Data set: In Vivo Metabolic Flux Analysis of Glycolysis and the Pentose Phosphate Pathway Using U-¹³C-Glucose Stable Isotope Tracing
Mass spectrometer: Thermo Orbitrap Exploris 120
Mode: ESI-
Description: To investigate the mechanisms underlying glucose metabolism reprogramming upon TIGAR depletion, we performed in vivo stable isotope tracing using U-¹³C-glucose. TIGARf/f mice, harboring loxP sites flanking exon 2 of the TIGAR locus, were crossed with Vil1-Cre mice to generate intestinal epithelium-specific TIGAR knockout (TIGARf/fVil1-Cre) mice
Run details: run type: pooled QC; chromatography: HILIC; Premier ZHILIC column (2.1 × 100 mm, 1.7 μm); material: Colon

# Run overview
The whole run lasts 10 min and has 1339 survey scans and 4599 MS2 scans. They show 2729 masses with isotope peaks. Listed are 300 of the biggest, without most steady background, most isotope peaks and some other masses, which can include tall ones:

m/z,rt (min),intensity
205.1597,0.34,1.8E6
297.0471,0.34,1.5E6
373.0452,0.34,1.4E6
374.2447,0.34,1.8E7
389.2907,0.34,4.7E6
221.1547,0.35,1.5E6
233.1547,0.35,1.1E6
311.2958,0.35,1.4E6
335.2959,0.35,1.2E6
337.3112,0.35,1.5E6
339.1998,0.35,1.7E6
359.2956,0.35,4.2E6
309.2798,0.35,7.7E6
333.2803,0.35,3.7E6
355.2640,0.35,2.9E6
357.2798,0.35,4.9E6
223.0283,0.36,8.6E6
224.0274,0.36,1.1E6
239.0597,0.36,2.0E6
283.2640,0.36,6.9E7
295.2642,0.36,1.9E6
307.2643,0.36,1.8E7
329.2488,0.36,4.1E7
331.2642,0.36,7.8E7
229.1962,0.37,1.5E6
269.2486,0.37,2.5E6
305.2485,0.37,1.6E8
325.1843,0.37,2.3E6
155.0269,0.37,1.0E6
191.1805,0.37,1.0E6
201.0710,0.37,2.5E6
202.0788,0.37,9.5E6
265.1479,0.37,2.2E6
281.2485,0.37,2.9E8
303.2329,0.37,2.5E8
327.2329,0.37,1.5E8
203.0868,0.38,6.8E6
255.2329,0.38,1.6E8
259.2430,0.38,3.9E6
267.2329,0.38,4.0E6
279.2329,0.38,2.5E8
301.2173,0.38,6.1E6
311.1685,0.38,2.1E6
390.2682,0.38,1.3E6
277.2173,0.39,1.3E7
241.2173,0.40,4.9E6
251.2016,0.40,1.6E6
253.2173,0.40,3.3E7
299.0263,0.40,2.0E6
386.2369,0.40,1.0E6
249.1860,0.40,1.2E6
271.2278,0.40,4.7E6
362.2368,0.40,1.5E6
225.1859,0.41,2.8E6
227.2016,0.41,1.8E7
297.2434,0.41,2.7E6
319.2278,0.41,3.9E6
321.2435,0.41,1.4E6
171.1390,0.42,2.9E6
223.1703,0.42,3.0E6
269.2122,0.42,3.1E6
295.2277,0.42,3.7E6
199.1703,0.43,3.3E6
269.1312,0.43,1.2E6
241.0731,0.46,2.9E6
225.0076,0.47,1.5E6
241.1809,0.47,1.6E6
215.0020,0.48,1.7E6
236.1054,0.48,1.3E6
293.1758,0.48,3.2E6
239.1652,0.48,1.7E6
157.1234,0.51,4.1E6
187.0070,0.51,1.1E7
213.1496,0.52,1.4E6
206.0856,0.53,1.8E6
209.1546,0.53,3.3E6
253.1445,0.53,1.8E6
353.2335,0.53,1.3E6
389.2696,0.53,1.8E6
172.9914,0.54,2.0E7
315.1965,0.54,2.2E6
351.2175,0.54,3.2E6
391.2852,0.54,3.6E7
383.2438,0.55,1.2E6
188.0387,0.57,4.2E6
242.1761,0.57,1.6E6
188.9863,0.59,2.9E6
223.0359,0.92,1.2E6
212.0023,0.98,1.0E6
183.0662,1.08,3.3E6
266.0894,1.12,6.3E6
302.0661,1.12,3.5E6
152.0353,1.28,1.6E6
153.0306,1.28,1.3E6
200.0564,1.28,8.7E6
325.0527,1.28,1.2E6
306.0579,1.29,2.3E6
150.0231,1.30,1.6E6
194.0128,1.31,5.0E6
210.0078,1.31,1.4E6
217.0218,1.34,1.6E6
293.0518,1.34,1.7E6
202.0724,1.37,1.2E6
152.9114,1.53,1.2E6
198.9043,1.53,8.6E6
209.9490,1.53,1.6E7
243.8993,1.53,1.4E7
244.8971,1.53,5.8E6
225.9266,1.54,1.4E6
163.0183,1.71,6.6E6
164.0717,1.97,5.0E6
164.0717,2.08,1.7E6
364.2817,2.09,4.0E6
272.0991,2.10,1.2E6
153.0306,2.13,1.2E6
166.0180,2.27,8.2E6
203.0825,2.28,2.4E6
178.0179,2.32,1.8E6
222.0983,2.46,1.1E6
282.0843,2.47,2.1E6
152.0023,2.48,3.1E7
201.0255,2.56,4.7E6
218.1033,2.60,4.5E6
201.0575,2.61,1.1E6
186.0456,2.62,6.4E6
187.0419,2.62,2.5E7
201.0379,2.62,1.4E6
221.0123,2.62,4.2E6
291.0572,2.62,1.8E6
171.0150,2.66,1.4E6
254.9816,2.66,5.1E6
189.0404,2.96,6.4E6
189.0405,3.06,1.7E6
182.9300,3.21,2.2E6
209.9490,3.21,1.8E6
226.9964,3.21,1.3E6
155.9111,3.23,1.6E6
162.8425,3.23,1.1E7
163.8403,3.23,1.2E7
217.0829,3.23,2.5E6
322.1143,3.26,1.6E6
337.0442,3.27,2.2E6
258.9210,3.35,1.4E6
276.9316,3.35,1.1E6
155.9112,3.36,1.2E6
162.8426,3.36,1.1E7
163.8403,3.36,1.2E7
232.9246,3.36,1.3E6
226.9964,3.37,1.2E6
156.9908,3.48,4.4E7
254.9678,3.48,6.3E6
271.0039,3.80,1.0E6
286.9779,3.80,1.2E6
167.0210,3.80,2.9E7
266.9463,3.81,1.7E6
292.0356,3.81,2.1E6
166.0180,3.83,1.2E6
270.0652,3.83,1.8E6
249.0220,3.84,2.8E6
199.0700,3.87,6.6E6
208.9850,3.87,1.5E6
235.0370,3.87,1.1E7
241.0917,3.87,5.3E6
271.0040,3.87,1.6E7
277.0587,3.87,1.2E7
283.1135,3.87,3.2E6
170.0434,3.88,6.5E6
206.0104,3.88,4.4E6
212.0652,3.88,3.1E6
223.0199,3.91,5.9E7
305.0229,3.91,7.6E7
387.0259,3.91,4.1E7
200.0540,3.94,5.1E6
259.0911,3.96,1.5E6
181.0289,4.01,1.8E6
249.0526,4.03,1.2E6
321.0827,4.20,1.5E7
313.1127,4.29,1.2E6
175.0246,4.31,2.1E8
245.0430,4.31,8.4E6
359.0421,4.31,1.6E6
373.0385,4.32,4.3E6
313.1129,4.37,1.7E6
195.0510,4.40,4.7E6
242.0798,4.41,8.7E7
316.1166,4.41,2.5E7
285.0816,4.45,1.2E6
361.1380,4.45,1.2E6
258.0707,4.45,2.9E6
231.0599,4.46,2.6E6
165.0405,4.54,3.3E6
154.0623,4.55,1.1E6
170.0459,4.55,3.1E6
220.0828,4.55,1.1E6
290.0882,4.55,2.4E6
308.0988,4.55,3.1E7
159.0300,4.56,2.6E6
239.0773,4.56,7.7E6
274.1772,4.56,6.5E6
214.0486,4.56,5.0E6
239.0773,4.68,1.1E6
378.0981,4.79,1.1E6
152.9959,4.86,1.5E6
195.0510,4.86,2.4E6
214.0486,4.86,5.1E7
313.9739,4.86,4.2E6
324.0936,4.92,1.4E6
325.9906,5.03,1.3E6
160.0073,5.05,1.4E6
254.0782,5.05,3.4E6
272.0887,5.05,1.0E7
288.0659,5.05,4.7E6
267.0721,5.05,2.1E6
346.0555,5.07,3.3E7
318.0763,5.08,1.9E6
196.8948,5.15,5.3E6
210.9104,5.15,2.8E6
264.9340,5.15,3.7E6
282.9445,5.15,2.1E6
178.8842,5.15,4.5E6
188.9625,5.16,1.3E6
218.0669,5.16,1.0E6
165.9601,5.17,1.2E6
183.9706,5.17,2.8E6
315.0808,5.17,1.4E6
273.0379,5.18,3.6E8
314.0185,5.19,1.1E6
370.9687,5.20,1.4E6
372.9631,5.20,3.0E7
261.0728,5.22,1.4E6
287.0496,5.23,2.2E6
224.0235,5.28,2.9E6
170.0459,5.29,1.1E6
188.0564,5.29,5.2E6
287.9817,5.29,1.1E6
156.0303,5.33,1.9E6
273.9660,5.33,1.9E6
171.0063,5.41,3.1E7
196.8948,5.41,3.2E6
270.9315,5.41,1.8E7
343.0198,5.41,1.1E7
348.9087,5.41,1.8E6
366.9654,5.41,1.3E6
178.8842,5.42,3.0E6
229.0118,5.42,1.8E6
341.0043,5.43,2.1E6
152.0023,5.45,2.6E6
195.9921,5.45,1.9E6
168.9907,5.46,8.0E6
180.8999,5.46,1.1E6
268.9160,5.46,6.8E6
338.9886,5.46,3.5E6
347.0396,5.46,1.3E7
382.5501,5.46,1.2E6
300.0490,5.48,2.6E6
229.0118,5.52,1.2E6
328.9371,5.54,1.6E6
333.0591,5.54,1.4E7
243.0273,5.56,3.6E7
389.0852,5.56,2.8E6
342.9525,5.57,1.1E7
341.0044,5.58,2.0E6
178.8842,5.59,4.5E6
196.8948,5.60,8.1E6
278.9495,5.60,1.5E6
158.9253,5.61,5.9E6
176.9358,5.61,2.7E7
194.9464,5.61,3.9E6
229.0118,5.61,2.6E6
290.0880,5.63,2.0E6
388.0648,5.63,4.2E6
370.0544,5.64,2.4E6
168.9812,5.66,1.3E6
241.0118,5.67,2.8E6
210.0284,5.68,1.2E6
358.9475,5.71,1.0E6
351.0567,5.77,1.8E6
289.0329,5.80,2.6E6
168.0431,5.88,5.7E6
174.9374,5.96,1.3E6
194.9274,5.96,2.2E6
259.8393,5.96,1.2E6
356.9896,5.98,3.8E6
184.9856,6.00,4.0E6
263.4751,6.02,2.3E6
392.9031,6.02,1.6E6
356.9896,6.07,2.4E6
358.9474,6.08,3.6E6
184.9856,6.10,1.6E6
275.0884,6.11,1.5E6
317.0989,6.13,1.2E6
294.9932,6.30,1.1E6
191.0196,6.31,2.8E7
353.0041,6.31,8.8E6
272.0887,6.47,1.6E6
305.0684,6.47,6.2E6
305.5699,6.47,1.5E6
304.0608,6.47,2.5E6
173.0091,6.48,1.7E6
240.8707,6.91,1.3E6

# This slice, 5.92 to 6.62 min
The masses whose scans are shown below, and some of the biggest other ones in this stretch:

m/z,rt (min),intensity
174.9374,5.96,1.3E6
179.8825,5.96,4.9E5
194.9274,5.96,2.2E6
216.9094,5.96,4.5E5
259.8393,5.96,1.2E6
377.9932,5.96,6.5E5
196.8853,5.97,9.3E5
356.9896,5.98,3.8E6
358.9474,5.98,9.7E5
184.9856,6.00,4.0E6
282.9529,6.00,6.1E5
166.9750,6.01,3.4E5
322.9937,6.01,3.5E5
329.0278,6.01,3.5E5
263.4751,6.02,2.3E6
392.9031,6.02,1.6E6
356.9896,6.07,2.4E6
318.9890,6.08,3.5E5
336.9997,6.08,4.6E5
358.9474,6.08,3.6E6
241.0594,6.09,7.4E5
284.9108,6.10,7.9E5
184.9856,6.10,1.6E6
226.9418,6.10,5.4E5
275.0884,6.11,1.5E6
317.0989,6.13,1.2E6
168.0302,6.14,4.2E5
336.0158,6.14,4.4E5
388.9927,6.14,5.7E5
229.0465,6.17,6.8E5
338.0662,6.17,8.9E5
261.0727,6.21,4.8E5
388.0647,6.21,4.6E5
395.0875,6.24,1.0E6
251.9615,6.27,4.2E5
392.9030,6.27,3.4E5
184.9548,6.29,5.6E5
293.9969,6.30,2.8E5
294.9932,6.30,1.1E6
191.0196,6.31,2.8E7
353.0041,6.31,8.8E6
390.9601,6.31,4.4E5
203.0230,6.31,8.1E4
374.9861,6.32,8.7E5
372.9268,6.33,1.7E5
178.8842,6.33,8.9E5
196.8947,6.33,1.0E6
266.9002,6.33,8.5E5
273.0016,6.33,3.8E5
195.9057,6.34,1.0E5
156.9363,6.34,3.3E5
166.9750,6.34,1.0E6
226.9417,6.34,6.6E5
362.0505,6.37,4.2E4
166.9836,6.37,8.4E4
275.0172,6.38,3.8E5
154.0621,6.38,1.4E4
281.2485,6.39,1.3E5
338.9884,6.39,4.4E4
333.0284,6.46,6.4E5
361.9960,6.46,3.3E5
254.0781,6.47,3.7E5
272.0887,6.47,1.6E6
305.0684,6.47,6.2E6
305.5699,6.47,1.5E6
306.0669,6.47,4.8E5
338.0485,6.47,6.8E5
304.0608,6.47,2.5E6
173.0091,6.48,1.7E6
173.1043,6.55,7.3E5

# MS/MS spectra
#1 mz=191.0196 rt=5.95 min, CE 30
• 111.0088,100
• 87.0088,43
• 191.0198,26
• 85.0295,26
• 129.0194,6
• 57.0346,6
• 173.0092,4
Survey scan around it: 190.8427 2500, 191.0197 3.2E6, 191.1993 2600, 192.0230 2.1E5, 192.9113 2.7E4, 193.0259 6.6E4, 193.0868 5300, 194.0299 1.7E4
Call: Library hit: Citric acid; C6H8O7; [M-H]-; O=C(O)CC(O)(CC(=O)O)C(=O)O.
Peak assignments:
  191.0198 = C6H7O7- precursor
  173.0092 = C6H5O6- (H2O lost)
  129.0194 = C5H5O4- (CH2O3 lost)
  111.0088 = C5H3O3- (CH4O4 lost)
  87.0088 = C3H3O3-
  85.0295 = C4H5O2-
  57.0346 = C3H5O-

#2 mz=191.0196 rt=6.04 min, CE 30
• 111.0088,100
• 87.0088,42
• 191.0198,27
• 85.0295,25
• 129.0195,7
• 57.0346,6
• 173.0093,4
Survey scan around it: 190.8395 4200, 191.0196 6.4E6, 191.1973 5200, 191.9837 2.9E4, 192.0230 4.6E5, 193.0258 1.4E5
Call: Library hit: Citric acid; C6H8O7; [M-H]-; O=C(O)CC(O)(CC(=O)O)C(=O)O. A positional isomer or stereoisomer could give the same spectrum.
Peak assignments:
  191.0198 = C6H7O7- precursor
  173.0093 = C6H5O6- (H2O lost)
  129.0195 = C5H5O4- (CH2O3 lost)
  111.0088 = C5H3O3- (CH4O4 lost)
  87.0088 = C3H3O3-
  85.0295 = C4H5O2-
  57.0346 = C3H5O-

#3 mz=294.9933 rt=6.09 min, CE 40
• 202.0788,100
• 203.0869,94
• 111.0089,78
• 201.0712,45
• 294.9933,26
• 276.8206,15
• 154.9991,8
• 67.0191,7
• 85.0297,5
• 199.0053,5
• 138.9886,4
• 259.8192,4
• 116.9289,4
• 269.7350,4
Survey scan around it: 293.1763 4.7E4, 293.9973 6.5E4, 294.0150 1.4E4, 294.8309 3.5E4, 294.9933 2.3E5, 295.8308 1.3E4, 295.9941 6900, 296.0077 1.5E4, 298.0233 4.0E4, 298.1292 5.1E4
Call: By mass alone: 111.0089 C5H3O3-, 67.0191 C4H3O-.

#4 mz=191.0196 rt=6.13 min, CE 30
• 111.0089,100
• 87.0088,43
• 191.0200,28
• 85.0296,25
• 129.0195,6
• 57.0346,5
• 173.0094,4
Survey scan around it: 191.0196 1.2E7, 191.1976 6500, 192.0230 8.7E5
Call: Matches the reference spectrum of Citric acid. Formula C6H8O7, ion [M-H]-, structure O=C(O)CC(O)(CC(=O)O)C(=O)O.
Peak assignments:
  191.0200 = C6H7O7- precursor
  173.0094 = C6H5O6- (H2O lost)
  129.0195 = C5H5O4- (CH2O3 lost)
  111.0089 = C5H3O3- (CH4O4 lost)
  87.0088 = C3H3O3-
  85.0296 = C4H5O2-
  57.0346 = C3H5O-

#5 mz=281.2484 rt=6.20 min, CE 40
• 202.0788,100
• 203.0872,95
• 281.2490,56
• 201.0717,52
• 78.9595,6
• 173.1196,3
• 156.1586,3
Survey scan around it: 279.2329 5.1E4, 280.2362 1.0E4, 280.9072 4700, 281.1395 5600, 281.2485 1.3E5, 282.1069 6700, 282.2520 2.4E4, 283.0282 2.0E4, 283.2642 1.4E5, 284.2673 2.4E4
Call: The ion is C18H33O2-. Some main peaks are unassigned, so the spectrum may be mixed.

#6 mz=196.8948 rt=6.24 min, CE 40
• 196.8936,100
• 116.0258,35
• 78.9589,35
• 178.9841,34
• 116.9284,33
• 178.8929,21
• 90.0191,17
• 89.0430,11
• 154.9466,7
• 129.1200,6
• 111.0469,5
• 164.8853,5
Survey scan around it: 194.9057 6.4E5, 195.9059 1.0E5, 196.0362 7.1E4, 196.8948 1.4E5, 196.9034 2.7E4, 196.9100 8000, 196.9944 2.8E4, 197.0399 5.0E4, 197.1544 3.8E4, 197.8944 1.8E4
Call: Reads as inorganic or metal-containing ion. Estimated probability 0.80. The spectrum may be mixed.

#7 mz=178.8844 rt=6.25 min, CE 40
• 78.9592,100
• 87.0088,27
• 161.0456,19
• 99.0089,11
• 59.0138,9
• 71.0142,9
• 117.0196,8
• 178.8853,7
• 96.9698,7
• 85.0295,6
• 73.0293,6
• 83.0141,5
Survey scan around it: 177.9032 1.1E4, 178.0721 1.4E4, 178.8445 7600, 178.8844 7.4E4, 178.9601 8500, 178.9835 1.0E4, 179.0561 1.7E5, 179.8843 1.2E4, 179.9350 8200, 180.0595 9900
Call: Unassigned. The spectrum may be mixed.

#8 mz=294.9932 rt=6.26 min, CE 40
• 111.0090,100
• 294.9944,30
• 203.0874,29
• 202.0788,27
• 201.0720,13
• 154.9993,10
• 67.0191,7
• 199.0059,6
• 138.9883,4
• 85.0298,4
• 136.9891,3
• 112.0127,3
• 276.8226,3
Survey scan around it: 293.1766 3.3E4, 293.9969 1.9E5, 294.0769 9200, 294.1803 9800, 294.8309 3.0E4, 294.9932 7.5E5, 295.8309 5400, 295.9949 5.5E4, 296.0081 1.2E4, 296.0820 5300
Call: By mass alone: 111.0090 C5H3O3-, 67.0191 C4H3O-.

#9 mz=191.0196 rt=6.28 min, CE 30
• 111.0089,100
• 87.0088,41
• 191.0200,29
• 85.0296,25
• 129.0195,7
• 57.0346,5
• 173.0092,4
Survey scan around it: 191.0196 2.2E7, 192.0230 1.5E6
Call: Neutral formula C6H8O7 ([M-H]-); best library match Citric acid, SMILES O=C(O)CC(O)(CC(=O)O)C(=O)O.
Peak assignments:
  191.0200 = C6H7O7- precursor
  173.0092 = C6H5O6- (H2O lost)
  129.0195 = C5H5O4- (CH2O3 lost)
  111.0089 = C5H3O3- (CH4O4 lost)
  87.0088 = C3H3O3-
  85.0296 = C4H5O2-
  57.0346 = C3H5O-

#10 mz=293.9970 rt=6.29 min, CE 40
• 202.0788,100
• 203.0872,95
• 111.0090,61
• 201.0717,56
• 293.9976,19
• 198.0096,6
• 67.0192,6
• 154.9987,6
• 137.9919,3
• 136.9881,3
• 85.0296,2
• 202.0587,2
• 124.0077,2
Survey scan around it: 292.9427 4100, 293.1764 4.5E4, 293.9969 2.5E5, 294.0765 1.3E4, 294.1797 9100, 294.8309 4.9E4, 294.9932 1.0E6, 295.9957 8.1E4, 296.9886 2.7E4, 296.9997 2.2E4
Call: By mass alone: 67.0192 C4H3O-.

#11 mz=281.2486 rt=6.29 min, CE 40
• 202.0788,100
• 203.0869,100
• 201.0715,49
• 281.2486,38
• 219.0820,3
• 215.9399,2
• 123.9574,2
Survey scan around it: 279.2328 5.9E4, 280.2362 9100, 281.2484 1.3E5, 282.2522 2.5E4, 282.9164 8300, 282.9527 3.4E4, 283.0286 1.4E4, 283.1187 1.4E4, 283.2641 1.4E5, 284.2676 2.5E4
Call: The ion is C18H33O2-. Some main peaks are unassigned, so the spectrum may be mixed.

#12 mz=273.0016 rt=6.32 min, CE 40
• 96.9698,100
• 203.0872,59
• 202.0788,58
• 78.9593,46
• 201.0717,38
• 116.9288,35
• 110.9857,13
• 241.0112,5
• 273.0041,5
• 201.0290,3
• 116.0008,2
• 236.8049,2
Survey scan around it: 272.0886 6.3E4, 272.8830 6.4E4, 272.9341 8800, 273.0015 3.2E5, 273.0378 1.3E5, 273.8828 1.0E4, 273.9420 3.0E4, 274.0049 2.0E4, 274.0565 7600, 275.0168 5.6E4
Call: Ion C6H10O10P-, likely [M-H]- of C6H11O10P; structure open. Some main peaks are unassigned, so the spectrum may be mixed.

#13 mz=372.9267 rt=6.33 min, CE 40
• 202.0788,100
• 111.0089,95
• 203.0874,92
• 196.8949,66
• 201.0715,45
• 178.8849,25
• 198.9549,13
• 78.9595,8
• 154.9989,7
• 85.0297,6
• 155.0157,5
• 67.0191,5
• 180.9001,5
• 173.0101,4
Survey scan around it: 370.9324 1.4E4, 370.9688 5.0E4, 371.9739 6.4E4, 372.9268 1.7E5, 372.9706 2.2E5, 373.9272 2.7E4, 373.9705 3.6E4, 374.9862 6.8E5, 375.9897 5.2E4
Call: Neutral losses: C6H8O6 to 196.8949. By mass alone: 111.0089 C5H3O3-, 85.0297 C4H5O2-, 67.0191 C4H3O-. The spectrum may be mixed.

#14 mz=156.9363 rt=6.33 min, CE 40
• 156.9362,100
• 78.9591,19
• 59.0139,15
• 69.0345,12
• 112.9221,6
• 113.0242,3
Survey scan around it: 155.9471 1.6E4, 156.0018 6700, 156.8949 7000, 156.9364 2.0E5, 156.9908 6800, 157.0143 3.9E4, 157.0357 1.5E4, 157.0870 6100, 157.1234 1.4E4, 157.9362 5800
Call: Unknown.

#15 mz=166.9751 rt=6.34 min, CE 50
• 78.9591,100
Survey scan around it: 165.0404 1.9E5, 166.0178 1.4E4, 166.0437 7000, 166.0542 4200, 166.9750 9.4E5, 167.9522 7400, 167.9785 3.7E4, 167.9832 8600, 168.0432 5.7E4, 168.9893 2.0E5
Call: Ion C3H4O6P-, likely [M-H]- of C3H5O6P; structure open. Estimated probability 0.87. Likely class: Organic phosphoric acids and derivatives.
Peak assignments:
  78.9591 = O3P- (C3H4O3 lost)
Chance of each structure for C3H5O6P [M-H]-:
  0.30 Phosphoenolpyruvate, C=C(OP(=O)(O)O)C(=O)O
  0.04 phosphono 2-oxopropanoate, CC(=O)C(=O)OP(=O)(O)O
  0.66 not listed

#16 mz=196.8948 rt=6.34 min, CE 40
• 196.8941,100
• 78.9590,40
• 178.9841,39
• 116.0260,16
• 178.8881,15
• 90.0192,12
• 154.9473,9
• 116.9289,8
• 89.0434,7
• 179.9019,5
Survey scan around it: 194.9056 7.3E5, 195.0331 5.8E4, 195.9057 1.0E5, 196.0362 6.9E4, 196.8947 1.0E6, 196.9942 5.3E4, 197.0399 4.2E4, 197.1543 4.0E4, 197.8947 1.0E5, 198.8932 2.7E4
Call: Reads as inorganic or metal-containing ion. Estimated probability 0.80.

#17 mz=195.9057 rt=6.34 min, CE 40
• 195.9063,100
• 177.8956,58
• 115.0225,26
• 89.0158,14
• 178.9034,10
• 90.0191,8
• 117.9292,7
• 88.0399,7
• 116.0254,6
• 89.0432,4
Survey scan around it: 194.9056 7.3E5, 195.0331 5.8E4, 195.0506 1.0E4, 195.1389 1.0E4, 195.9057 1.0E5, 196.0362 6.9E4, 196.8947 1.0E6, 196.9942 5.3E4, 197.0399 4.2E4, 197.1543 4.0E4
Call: Reads as inorganic or metal-containing ion. Estimated probability 0.80.

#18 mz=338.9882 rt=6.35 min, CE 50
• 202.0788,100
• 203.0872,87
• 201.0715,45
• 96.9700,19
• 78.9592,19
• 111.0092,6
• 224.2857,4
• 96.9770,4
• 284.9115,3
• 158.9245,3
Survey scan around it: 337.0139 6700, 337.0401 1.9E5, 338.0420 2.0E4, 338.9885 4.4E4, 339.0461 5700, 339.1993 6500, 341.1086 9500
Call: Tentative composition C6H13O12P2-. Some main peaks are unassigned, so the spectrum may be mixed.

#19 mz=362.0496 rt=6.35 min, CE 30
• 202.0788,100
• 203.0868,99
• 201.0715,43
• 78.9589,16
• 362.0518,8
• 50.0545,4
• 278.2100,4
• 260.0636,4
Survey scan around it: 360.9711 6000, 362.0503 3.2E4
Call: Candidate ion formulas, none certain: C20H12NO4S-, score 0.13.

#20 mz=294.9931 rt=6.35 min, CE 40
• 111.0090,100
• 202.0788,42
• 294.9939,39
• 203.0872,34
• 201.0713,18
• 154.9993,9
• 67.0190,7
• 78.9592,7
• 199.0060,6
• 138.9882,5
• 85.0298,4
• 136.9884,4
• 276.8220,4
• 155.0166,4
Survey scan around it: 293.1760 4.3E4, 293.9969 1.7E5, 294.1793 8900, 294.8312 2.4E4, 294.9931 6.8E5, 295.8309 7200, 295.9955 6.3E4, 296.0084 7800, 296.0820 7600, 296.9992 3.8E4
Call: By mass alone: 111.0090 C5H3O3-, 67.0190 C4H3O-.

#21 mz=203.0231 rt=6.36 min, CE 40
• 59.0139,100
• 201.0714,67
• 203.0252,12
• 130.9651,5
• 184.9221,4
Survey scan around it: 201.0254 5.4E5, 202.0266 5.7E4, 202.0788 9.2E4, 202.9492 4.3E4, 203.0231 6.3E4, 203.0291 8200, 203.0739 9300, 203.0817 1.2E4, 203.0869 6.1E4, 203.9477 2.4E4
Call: Reads as inorganic or metal-containing ion. A better scan would help confirm this. Estimated probability 0.78. The spectrum may be mixed.

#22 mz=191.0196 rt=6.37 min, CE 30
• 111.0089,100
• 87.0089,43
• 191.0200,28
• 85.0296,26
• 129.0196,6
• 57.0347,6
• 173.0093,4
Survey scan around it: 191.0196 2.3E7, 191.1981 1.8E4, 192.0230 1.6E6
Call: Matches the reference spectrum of Citric acid. Formula C6H8O7, ion [M-H]-, structure O=C(O)CC(O)(CC(=O)O)C(=O)O. Class: Organic acids and derivatives / Carboxylic acids and derivatives.
Peak assignments:
  191.0200 = C6H7O7- precursor
  173.0093 = C6H5O6- (H2O lost)
  129.0196 = C5H5O4- (CH2O3 lost)
  111.0089 = C5H3O3- (CH4O4 lost)
  87.0089 = C3H3O3-
  85.0296 = C4H5O2-
  57.0347 = C3H5O-

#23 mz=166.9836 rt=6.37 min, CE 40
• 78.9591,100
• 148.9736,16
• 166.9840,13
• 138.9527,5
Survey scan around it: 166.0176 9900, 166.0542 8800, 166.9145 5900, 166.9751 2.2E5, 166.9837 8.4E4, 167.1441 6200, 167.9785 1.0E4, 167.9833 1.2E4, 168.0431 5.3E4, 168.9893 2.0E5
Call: Reads as inorganic or metal-containing ion. Estimated probability 0.65. The spectrum may be mixed.

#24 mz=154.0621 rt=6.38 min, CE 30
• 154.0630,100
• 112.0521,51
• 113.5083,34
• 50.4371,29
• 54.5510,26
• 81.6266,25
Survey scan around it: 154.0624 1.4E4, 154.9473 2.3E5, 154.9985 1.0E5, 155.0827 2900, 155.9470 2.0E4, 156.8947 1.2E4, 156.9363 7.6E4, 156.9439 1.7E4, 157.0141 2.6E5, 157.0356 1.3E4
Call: The ion is C6H8N3O2-. A better scan would help confirm this.

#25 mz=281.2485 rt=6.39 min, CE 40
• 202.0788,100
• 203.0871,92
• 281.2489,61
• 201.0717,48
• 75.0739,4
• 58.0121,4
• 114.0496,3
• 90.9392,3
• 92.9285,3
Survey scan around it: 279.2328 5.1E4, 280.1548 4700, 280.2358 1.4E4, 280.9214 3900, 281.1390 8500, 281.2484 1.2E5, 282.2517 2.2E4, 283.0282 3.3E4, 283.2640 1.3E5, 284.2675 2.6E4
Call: The ion is C18H33O2-. Some main peaks are unassigned, so the spectrum may be mixed.

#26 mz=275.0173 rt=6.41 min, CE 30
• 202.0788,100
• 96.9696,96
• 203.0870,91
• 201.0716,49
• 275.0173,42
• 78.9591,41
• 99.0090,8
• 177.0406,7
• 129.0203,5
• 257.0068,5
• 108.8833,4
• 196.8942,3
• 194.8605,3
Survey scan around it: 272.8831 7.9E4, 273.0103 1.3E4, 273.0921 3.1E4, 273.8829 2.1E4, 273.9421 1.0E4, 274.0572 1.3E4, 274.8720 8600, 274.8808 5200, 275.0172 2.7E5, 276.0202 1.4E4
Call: The ion is C6H12O10P-. Some main peaks are unassigned, so the spectrum may be mixed.

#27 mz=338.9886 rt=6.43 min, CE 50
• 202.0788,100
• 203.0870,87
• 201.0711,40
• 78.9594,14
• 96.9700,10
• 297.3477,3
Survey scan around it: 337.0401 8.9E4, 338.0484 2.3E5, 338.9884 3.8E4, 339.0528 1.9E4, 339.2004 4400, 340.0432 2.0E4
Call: Tentative composition C6H13O12P2-. Some main peaks are unassigned, so the spectrum may be mixed.

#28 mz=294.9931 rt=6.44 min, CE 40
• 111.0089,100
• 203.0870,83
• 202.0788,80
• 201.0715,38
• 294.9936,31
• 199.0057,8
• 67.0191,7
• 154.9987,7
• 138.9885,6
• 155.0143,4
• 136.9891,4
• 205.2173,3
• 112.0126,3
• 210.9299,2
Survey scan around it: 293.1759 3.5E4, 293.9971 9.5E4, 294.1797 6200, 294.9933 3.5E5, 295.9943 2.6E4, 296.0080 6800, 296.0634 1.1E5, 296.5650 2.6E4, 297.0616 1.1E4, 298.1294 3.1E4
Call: By mass alone: 111.0089 C5H3O3-, 67.0191 C4H3O-.

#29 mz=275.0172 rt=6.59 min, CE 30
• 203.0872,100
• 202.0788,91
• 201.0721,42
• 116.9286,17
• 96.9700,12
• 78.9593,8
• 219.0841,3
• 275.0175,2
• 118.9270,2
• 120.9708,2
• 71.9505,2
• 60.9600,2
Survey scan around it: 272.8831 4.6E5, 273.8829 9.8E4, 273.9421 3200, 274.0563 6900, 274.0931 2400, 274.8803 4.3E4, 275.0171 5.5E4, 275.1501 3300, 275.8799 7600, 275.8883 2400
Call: The ion is C6H12O10P-. Some main peaks are unassigned, so the spectrum may be mixed.

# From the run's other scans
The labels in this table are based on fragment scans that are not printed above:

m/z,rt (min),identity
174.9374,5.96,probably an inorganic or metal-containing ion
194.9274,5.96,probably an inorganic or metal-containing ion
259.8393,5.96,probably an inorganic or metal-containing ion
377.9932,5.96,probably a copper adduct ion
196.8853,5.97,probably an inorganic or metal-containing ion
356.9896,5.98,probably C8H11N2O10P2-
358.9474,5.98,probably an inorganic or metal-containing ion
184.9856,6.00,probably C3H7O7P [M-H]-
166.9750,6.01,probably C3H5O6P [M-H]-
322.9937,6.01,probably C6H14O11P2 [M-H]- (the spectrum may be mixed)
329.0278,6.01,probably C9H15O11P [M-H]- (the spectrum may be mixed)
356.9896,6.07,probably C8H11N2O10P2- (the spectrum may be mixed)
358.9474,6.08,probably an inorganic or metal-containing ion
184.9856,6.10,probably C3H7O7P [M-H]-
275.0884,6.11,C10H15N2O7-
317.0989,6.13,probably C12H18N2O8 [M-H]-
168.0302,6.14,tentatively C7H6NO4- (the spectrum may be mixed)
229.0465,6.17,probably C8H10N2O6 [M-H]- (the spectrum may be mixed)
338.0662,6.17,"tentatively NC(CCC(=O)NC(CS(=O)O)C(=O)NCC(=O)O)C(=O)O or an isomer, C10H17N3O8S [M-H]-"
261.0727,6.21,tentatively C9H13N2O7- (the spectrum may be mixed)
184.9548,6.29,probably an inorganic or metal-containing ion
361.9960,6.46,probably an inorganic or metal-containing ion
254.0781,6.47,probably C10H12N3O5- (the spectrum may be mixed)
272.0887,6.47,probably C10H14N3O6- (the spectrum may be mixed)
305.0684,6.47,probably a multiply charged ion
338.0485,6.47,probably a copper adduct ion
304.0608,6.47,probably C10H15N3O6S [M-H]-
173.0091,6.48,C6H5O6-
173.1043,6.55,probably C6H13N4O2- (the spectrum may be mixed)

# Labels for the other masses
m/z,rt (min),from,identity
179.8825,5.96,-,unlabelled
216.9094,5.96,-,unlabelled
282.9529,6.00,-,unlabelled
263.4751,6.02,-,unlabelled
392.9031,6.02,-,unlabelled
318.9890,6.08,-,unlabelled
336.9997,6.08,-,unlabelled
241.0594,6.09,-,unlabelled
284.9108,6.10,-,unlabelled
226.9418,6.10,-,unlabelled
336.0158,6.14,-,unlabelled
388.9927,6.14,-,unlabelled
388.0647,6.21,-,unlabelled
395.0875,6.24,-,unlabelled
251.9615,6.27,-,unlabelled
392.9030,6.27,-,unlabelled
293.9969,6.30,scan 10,unlabelled
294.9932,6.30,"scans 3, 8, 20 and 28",unlabelled
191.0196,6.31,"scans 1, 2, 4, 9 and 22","putatively Citric acid, C6H8O7 [M-H]-"
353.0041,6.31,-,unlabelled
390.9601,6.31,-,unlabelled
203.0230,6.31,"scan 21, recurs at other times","probably an inorganic or metal-containing ion (perhaps background, or a peak's tail)"
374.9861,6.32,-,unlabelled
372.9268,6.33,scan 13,unlabelled
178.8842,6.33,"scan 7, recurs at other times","unlabelled (perhaps background, or a peak's tail)"
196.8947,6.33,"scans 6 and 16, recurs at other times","probably an inorganic or metal-containing ion (perhaps background, or a peak's tail)"
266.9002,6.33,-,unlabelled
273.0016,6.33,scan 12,probably C6H11O10P [M-H]- (the spectrum may be mixed)
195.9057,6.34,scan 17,probably an inorganic or metal-containing ion
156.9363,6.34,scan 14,unlabelled
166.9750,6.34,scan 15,probably C3H5O6P [M-H]-
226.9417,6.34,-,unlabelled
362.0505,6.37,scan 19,unlabelled
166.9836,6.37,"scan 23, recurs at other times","probably an inorganic or metal-containing ion (perhaps background, or a peak's tail)"
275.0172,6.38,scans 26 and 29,probably C6H12O10P- (the spectrum may be mixed)
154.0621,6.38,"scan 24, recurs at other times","probably C6H8N3O2- (perhaps background, or a peak's tail)"
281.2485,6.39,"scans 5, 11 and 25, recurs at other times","probably C18H33O2- (the spectrum may be mixed) (perhaps background, or a peak's tail)"
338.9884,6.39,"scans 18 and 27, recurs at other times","tentatively C6H13O12P2- (the spectrum may be mixed) (perhaps background, or a peak's tail)"
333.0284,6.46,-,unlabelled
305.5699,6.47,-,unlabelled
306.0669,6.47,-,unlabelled